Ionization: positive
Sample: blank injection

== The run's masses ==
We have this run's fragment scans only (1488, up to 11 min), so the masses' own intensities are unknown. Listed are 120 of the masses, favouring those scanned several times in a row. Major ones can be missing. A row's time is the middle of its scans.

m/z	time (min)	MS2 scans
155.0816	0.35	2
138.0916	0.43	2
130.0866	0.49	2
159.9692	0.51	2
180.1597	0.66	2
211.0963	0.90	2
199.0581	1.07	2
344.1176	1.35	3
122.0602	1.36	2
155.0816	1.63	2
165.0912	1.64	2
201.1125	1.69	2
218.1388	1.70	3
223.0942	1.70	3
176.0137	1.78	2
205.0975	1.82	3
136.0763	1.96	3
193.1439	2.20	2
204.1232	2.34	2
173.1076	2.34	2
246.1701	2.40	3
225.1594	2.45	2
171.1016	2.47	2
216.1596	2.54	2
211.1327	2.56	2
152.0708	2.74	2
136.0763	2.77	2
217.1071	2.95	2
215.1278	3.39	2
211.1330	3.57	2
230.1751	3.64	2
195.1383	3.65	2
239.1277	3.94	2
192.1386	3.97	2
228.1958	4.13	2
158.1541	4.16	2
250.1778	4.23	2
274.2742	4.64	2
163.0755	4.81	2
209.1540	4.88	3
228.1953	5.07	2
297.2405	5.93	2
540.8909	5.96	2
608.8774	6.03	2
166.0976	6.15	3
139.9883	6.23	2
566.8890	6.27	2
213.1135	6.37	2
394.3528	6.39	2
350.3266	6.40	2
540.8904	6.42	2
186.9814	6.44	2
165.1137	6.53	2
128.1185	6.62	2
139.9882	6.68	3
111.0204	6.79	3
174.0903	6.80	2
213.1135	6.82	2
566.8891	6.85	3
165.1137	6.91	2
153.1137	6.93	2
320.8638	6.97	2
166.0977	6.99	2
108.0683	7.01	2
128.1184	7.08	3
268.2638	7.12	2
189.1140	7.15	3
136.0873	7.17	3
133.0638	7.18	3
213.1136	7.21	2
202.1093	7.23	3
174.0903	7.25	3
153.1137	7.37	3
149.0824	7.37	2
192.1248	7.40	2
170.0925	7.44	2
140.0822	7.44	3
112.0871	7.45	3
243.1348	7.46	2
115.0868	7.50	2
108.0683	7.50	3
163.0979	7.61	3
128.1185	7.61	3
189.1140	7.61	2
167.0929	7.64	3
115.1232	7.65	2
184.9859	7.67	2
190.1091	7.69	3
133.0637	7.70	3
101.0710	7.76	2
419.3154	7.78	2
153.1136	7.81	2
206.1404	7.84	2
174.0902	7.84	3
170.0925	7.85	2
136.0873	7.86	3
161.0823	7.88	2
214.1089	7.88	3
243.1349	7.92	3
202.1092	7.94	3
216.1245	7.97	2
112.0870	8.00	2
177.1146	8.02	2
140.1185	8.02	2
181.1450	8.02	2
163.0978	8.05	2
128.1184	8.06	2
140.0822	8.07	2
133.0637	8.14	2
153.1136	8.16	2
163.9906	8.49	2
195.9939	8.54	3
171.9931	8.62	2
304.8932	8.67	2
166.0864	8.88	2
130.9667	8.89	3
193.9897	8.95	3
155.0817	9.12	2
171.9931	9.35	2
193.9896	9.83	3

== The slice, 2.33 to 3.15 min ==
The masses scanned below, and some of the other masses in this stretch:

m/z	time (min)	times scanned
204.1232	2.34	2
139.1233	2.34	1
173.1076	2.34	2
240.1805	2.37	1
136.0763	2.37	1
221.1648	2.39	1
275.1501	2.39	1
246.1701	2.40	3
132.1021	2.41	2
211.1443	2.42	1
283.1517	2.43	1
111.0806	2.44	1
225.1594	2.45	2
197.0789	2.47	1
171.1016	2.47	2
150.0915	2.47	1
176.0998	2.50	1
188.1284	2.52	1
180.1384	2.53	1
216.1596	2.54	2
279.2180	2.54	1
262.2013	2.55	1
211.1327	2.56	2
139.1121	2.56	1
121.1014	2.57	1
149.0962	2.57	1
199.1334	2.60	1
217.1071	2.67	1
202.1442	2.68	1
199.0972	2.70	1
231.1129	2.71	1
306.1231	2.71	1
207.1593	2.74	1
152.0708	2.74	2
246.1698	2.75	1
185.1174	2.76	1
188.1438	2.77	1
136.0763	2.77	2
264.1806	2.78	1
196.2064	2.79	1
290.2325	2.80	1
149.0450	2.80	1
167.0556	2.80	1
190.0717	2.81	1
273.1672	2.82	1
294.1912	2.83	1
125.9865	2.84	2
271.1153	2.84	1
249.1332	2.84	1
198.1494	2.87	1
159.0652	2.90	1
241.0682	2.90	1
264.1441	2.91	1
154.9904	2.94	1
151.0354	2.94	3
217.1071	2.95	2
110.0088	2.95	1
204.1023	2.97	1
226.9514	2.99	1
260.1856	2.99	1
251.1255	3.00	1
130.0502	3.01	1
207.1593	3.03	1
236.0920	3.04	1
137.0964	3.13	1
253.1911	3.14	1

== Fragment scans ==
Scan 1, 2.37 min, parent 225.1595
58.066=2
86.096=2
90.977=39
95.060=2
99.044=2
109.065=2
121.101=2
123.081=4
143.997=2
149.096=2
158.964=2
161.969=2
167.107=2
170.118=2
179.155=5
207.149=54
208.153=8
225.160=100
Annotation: C12H21N2O2+; most likely C12H20N2O2 as [M+H]+. No structure assigned. Estimated probability 0.81.
Peak formulas, by exact mass: 225.160: C12H21N2O2+ precursor | 207.149: C12H19N2O+ | 179.155: C11H19N2+ | 170.118: C9H16NO2+ | 149.096: C10H13O+ | 123.081: C8H11O+ | 109.065: C7H9O+ | 99.044: C5H7O2+ | 58.066: C3H8N+

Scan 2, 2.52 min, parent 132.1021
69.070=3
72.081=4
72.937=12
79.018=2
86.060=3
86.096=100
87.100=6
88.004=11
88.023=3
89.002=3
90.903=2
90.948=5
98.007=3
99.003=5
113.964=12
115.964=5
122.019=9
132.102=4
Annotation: C6H14NO2+; most likely C6H13NO2 as [M+H]+. No structure assigned. Estimated probability 0.96.
Ranked candidates for C6H13NO2 [M+H]+: Leucine, CC(C)CC(N)C(=O)O, p=22% | Isoleucine, CCC(C)C(N)C(=O)O, p=12% | Norleucine, CCCCC(N)C(=O)O, p=5% | none of these, p=61%
Peak formulas, by exact mass: 132.102: C6H14NO2+ precursor | 86.096: C5H12N+

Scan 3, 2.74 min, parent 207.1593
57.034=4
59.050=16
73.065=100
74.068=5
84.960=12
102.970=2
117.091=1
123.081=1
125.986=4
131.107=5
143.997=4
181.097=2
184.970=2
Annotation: C10H23O4+; most likely C10H22O4 as [M+H]+. No structure assigned. Estimated probability 0.94. Likely class: Organooxygen compounds.
Ranked candidates for C10H22O4 [M+H]+: COCC(C)OCC(C)OCC(C)O, p=48% | 2-[2-(2-methoxypropoxy)propoxy]propan-1-ol, COC(C)COC(C)COC(C)CO, p=11% | 2-[1-(1-methoxypropan-2-yloxy)propan-2-yloxy]propan-1-ol, COCC(C)OCC(C)OC(C)CO, p=4% | 1-[1-(2-methoxypropoxy)propan-2-yloxy]propan-2-ol, COC(C)COCC(C)OCC(C)O, p=4% | none of these, p=33%
Peak formulas, by exact mass: 131.107: C7H15O2+ | 73.065: C4H9O+ | 59.050: C3H7O+

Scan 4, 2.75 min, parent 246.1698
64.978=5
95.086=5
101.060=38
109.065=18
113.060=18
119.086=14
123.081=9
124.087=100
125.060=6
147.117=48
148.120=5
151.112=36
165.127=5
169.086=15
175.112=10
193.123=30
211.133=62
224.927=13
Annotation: C12H24NO4+; most likely C12H20O4 as [M+NH4]+. No structure assigned. Estimated probability 0.93.
Peak formulas, by exact mass: 211.133: C12H19O3+ | 193.123: C12H17O2+ | 175.112: C12H15O+ | 169.086: C9H13O3+ | 165.127: C11H17O+ | 151.112: C10H15O+ | 147.117: C11H15+ | 125.060: C7H9O2+ | 123.081: C8H11O+ | 119.086: C9H11+ | 113.060: C6H9O2+ | 109.065: C7H9O+ | 101.060: C5H9O2+ | 95.086: C7H11+

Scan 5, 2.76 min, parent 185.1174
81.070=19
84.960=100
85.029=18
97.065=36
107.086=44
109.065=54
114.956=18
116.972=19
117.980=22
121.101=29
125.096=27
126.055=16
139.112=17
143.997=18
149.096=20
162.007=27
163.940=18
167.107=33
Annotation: C10H17O3+; most likely C10H16O3 as [M+H]+. No structure assigned. Estimated probability 0.84.
Peak formulas, by exact mass: 167.107: C10H15O2+ | 149.096: C10H13O+ | 139.112: C9H15O+ | 125.096: C8H13O+ | 121.101: C9H13+ | 109.065: C7H9O+ | 107.086: C8H11+ | 97.065: C6H9O+ | 85.029: C4H5O2+ | 81.070: C6H9+

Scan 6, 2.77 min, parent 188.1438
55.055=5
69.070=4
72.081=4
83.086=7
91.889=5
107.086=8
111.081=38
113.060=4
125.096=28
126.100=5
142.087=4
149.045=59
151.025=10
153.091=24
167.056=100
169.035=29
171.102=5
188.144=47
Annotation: Fragments with one fitting formula: 107.086 C8H11+, 83.086 C6H11+. No confident formula. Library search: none.

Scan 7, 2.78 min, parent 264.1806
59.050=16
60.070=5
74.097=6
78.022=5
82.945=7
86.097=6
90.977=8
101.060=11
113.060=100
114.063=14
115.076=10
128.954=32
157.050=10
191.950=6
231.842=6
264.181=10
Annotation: The ion is C12H26NO5+. Another ion of the same compound would help confirm this. Estimated probability 0.91.
Peak formulas, by exact mass: 264.181: C12H26NO5+ precursor | 115.076: C6H11O2+ | 113.060: C6H9O2+ | 101.060: C5H9O2+ | 86.097: C5H12N+ | 74.097: C4H12N+ | 59.050: C3H7O+

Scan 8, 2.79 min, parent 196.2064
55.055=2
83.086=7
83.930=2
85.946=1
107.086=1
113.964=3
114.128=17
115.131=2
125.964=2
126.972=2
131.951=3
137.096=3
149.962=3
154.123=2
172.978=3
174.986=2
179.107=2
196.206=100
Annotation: [M+H]+ of C13H25N, probably N,N-Dicyclohexylmethylamine, CN(C1CCCCC1)C1CCCCC1. Estimated probability 0.83. Likely class: Organonitrogen compounds.
Ranked candidates for C13H25N [M+H]+: N,N-Dicyclohexylmethylamine, CN(C1CCCCC1)C1CCCCC1, p=83% | none of these, p=17%
Peak formulas, by exact mass: 196.206: C13H26N+ precursor | 114.128: C7H16N+ (piece *N(C)C1CCCCC1) | 107.086: C8H11+ | 83.086: C6H11+ (piece *C1CCCCC1) | 55.055: C4H7+

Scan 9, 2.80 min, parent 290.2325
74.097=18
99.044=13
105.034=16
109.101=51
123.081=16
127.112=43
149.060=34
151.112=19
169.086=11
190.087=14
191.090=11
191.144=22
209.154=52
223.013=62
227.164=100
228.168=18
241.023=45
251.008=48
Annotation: Best ion formula, uncertain: C15H32NO4+. Estimated probability 0.58.
Peak formulas, by exact mass: 227.164: C13H23O3+ | 209.154: C13H21O2+ | 191.144: C13H19O+ | 151.112: C10H15O+ | 127.112: C8H15O+ | 123.081: C8H11O+ | 109.101: C8H13+ | 105.034: C7H5O+ | 99.044: C5H7O2+ | 74.097: C4H12N+

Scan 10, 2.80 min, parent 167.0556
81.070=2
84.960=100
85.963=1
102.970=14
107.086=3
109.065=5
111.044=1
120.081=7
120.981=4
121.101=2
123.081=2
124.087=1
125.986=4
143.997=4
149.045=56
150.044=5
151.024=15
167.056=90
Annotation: Precursor loses H2O to 149.045. No confident formula. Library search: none.

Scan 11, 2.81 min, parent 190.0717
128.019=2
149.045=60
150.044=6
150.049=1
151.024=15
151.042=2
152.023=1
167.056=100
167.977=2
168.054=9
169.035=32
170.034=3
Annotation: Likely siloxane background ion. Estimated probability 0.95.

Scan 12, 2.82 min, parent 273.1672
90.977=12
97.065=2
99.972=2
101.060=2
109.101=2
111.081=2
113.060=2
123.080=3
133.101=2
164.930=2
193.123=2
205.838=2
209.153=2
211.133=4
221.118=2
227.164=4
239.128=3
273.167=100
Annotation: The ion is C12H26NaO5+. Another ion of the same compound would help confirm this.

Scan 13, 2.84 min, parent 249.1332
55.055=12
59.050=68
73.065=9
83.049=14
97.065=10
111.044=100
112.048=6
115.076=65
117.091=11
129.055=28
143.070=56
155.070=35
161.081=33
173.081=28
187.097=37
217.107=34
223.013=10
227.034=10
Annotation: C11H21O6+; most likely C11H20O6 as [M+H]+. No structure assigned. Estimated probability 0.96.
Ranked candidates for C11H20O6 [M+H]+: 6-O-[2-(2-hydroxyethoxy)ethyl] 1-O-methyl hexanedioate, COC(=O)CCCCC(=O)OCCOCCO (in silico), p=13% | O=C(O)CCCCCC(=O)OCCOCCO (in silico), p=4% | none of these, p=83%
Peak formulas, by exact mass: 217.107: C10H17O5+ | 187.097: C9H15O4+ | 173.081: C8H13O4+ | 161.081: C7H13O4+ | 155.070: C8H11O3+ | 143.070: C7H11O3+ | 129.055: C6H9O3+ | 117.091: C6H13O2+ | 115.076: C6H11O2+ | 111.044: C6H7O2+ | 97.065: C6H9O+ | 83.049: C5H7O+ | 73.065: C4H9O+ | 59.050: C3H7O+ | 55.055: C4H7+

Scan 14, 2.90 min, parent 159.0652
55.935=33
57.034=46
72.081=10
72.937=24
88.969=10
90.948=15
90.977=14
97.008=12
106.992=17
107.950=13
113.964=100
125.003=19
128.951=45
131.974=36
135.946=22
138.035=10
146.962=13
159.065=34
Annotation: The ion is C7H11O4+. A better scan would help confirm this. Some main peaks are unassigned, so the spectrum may be mixed.

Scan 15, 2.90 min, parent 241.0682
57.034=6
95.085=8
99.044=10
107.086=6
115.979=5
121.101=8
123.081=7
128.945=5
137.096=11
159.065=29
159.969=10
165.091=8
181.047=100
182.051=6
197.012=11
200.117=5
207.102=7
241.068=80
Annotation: Tentatively triacetin, CC(=O)OCC(COC(C)=O)OC(C)=O or a related isomer (C9H14O6, [M+Na]+). Estimated probability 0.63.
Ranked candidates for C9H14O6 [M+Na]+: triacetin, CC(=O)OCC(COC(C)=O)OC(C)=O, p=43% | dimethyl 3-acetyloxypentanedioate, COC(=O)CC(CC(=O)OC)OC(C)=O, p=6% | none of these, p=51%
Peak formulas, by exact mass: 241.068: C9H14NaO6+ precursor | 181.047: C7H10NaO4+ | 159.065: C7H11O4+ | 123.081: C8H11O+ | 99.044: C5H7O2+ | 95.085: C7H11+ | 57.034: C3H5O+

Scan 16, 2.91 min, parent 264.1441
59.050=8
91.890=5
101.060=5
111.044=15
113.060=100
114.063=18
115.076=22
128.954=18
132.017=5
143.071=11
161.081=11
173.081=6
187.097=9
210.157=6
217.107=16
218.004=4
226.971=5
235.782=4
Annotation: Best ion formula, uncertain: C11H22NO6+. Estimated probability 0.66.
Ranked candidates for C11H18O6 [M+NH4]+: 6-O-(1,3-dioxan-5-yl) 1-O-methyl hexanedioate, COC(=O)CCCCC(=O)OC1COCOC1, p=31% | none of these, p=69%
Peak formulas, by exact mass: 217.107: C10H17O5+ | 187.097: C9H15O4+ | 173.081: C8H13O4+ | 161.081: C7H13O4+ | 143.071: C7H11O3+ | 115.076: C6H11O2+ | 113.060: C6H9O2+ | 111.044: C6H7O2+ | 101.060: C5H9O2+ | 59.050: C3H7O+

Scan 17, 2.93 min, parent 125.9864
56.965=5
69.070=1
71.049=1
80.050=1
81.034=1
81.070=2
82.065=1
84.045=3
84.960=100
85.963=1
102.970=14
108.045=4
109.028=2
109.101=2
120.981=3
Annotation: Likely calcium adduct ion: CaC3H4NO2+. Estimated probability 0.65.

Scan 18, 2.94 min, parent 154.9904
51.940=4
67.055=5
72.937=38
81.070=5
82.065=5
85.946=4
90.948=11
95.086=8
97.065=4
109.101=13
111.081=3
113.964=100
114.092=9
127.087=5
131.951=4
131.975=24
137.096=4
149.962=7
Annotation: Likely iron adduct ion: FeC4H7N2O+. Estimated probability 0.95.

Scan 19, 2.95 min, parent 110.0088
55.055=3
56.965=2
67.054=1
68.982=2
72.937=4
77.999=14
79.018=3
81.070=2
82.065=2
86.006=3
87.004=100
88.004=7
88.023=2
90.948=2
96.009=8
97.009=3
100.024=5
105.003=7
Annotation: Likely magnesium adduct ion: MgC3H4NO2+. Estimated probability 0.94.

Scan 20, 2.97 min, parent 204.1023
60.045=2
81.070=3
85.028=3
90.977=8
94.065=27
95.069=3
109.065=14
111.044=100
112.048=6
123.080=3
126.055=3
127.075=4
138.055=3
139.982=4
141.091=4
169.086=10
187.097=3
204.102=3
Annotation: C12H14NO2+; most likely C12H13NO2 as [M+H]+. No structure assigned. Estimated probability 0.85.
Ranked candidates for C12H13NO2 [M+H]+: [5-(anilinomethyl)furan-2-yl]methanol, OCc1ccc(CNc2ccccc2)o1, p=11% | none of these, p=89%
Peak formulas, by exact mass: 204.102: C12H14NO2+ precursor | 111.044: C6H7O2+ | 109.065: C7H9O+ | 94.065: C6H8N+

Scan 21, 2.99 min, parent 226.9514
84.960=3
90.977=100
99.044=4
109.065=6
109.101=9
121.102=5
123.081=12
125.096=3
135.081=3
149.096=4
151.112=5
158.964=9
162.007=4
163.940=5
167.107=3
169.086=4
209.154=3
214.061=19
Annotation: No confident formula. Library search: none.

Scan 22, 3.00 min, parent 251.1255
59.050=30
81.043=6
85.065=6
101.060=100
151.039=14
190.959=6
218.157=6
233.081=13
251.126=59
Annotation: C12H20NaO4+; most likely C12H20O4 as [M+Na]+. No structure assigned. Another ion of the same compound would help confirm this. Estimated probability 0.90.
Peak formulas, by exact mass: 251.126: C12H20NaO4+ precursor | 101.060: C5H9O2+ | 85.065: C5H9O+ | 59.050: C3H7O+

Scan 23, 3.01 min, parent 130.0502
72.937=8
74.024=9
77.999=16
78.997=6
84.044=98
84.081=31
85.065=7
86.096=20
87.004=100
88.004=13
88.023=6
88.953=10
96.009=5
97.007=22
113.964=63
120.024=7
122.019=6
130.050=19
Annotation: C5H8NO3+; most likely C5H7NO3 as [M+H]+. No structure assigned. Some main peaks are unassigned, so the spectrum may be mixed.

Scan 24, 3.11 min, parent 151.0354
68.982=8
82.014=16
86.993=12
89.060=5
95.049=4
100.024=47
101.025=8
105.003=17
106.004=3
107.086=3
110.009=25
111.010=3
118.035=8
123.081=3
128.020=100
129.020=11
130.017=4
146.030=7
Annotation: Likely magnesium adduct ion: MgC5H7N2O2+. Estimated probability 0.79.

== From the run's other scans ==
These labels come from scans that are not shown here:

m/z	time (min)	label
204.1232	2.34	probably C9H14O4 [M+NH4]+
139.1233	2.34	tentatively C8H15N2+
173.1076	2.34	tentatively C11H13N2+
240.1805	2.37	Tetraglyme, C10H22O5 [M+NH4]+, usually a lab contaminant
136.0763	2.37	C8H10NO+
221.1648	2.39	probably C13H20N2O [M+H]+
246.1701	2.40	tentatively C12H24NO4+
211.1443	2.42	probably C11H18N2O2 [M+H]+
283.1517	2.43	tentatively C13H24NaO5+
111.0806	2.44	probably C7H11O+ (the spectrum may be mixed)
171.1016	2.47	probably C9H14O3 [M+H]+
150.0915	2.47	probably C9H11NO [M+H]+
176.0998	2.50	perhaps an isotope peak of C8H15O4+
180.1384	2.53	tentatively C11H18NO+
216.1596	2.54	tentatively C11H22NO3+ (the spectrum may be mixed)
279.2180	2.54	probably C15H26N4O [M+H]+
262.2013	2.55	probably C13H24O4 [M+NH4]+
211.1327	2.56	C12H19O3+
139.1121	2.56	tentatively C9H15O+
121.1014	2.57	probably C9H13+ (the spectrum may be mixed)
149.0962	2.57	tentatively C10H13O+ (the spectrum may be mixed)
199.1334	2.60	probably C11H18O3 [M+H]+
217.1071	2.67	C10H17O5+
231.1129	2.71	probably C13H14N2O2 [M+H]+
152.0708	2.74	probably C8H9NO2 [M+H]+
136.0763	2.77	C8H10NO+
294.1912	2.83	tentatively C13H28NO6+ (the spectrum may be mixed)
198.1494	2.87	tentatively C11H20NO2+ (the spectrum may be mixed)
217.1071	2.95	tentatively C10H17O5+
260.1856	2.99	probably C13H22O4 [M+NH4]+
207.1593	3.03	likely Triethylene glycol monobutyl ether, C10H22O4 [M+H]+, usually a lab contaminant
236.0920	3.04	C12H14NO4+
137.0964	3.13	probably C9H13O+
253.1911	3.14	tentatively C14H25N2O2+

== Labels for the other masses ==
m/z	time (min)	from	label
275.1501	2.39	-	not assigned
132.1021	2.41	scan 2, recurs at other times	probably C6H13NO2 [M+H]+ (perhaps background, or a peak's tail)
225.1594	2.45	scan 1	probably C12H20N2O2 [M+H]+
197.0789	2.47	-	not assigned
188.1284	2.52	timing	probably [M+NH4]+ of the molecule that gives 171.1016 (C9H14O3)
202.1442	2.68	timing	probably [M+NH4]+ of the molecule that gives 185.1174 (C10H16O3)
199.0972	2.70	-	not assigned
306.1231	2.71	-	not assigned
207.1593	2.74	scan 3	probably C10H22O4 [M+H]+
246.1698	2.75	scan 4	probably C12H20O4 [M+NH4]+
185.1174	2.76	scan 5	probably C10H16O3 [M+H]+
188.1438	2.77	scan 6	not assigned
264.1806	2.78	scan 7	probably C12H26NO5+
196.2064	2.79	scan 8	likely N,N-Dicyclohexylmethylamine, C13H25N [M+H]+, usually a lab contaminant
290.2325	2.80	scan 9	tentatively C15H32NO4+
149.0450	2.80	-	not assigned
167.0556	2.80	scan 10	not assigned
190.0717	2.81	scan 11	probably a siloxane background ion
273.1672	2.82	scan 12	probably C12H26NaO5+
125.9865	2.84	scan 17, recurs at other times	probably a calcium adduct ion (perhaps background, or a peak's tail)
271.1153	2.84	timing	probably [M+Na]+ of the molecule that gives 249.1332 (C11H20O6)
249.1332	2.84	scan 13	probably C11H20O6 [M+H]+
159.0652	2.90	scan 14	probably C7H11O4+ (the spectrum may be mixed)
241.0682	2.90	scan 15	tentatively triacetin or an isomer, C9H14O6 [M+Na]+
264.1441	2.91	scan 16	tentatively C11H22NO6+
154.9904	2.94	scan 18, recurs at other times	probably an iron adduct ion (perhaps background, or a peak's tail)
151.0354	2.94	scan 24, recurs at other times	probably a magnesium adduct ion (perhaps background, or a peak's tail)
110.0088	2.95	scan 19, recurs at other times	probably a magnesium adduct ion (perhaps background, or a peak's tail)
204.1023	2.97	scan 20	probably C12H13NO2 [M+H]+
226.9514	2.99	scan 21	not assigned
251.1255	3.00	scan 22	probably C12H20O4 [M+Na]+
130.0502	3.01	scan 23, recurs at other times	probably C5H7NO3 [M+H]+ (the spectrum may be mixed) (perhaps background, or a peak's tail)

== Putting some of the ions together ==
- At 2.47 min, 2 masses probably come from one molecule, C9H14O3: 171.1016 [M+H]+ and 188.1284 [M+NH4]+.
- At 2.76 min, 2 masses probably come from one molecule, C10H16O3: 185.1174 [M+H]+ and 202.1442 [M+NH4]+.
- At 2.84 min, 2 masses probably come from one molecule, C11H20O6: 249.1332 [M+H]+ and 271.1153 [M+Na]+.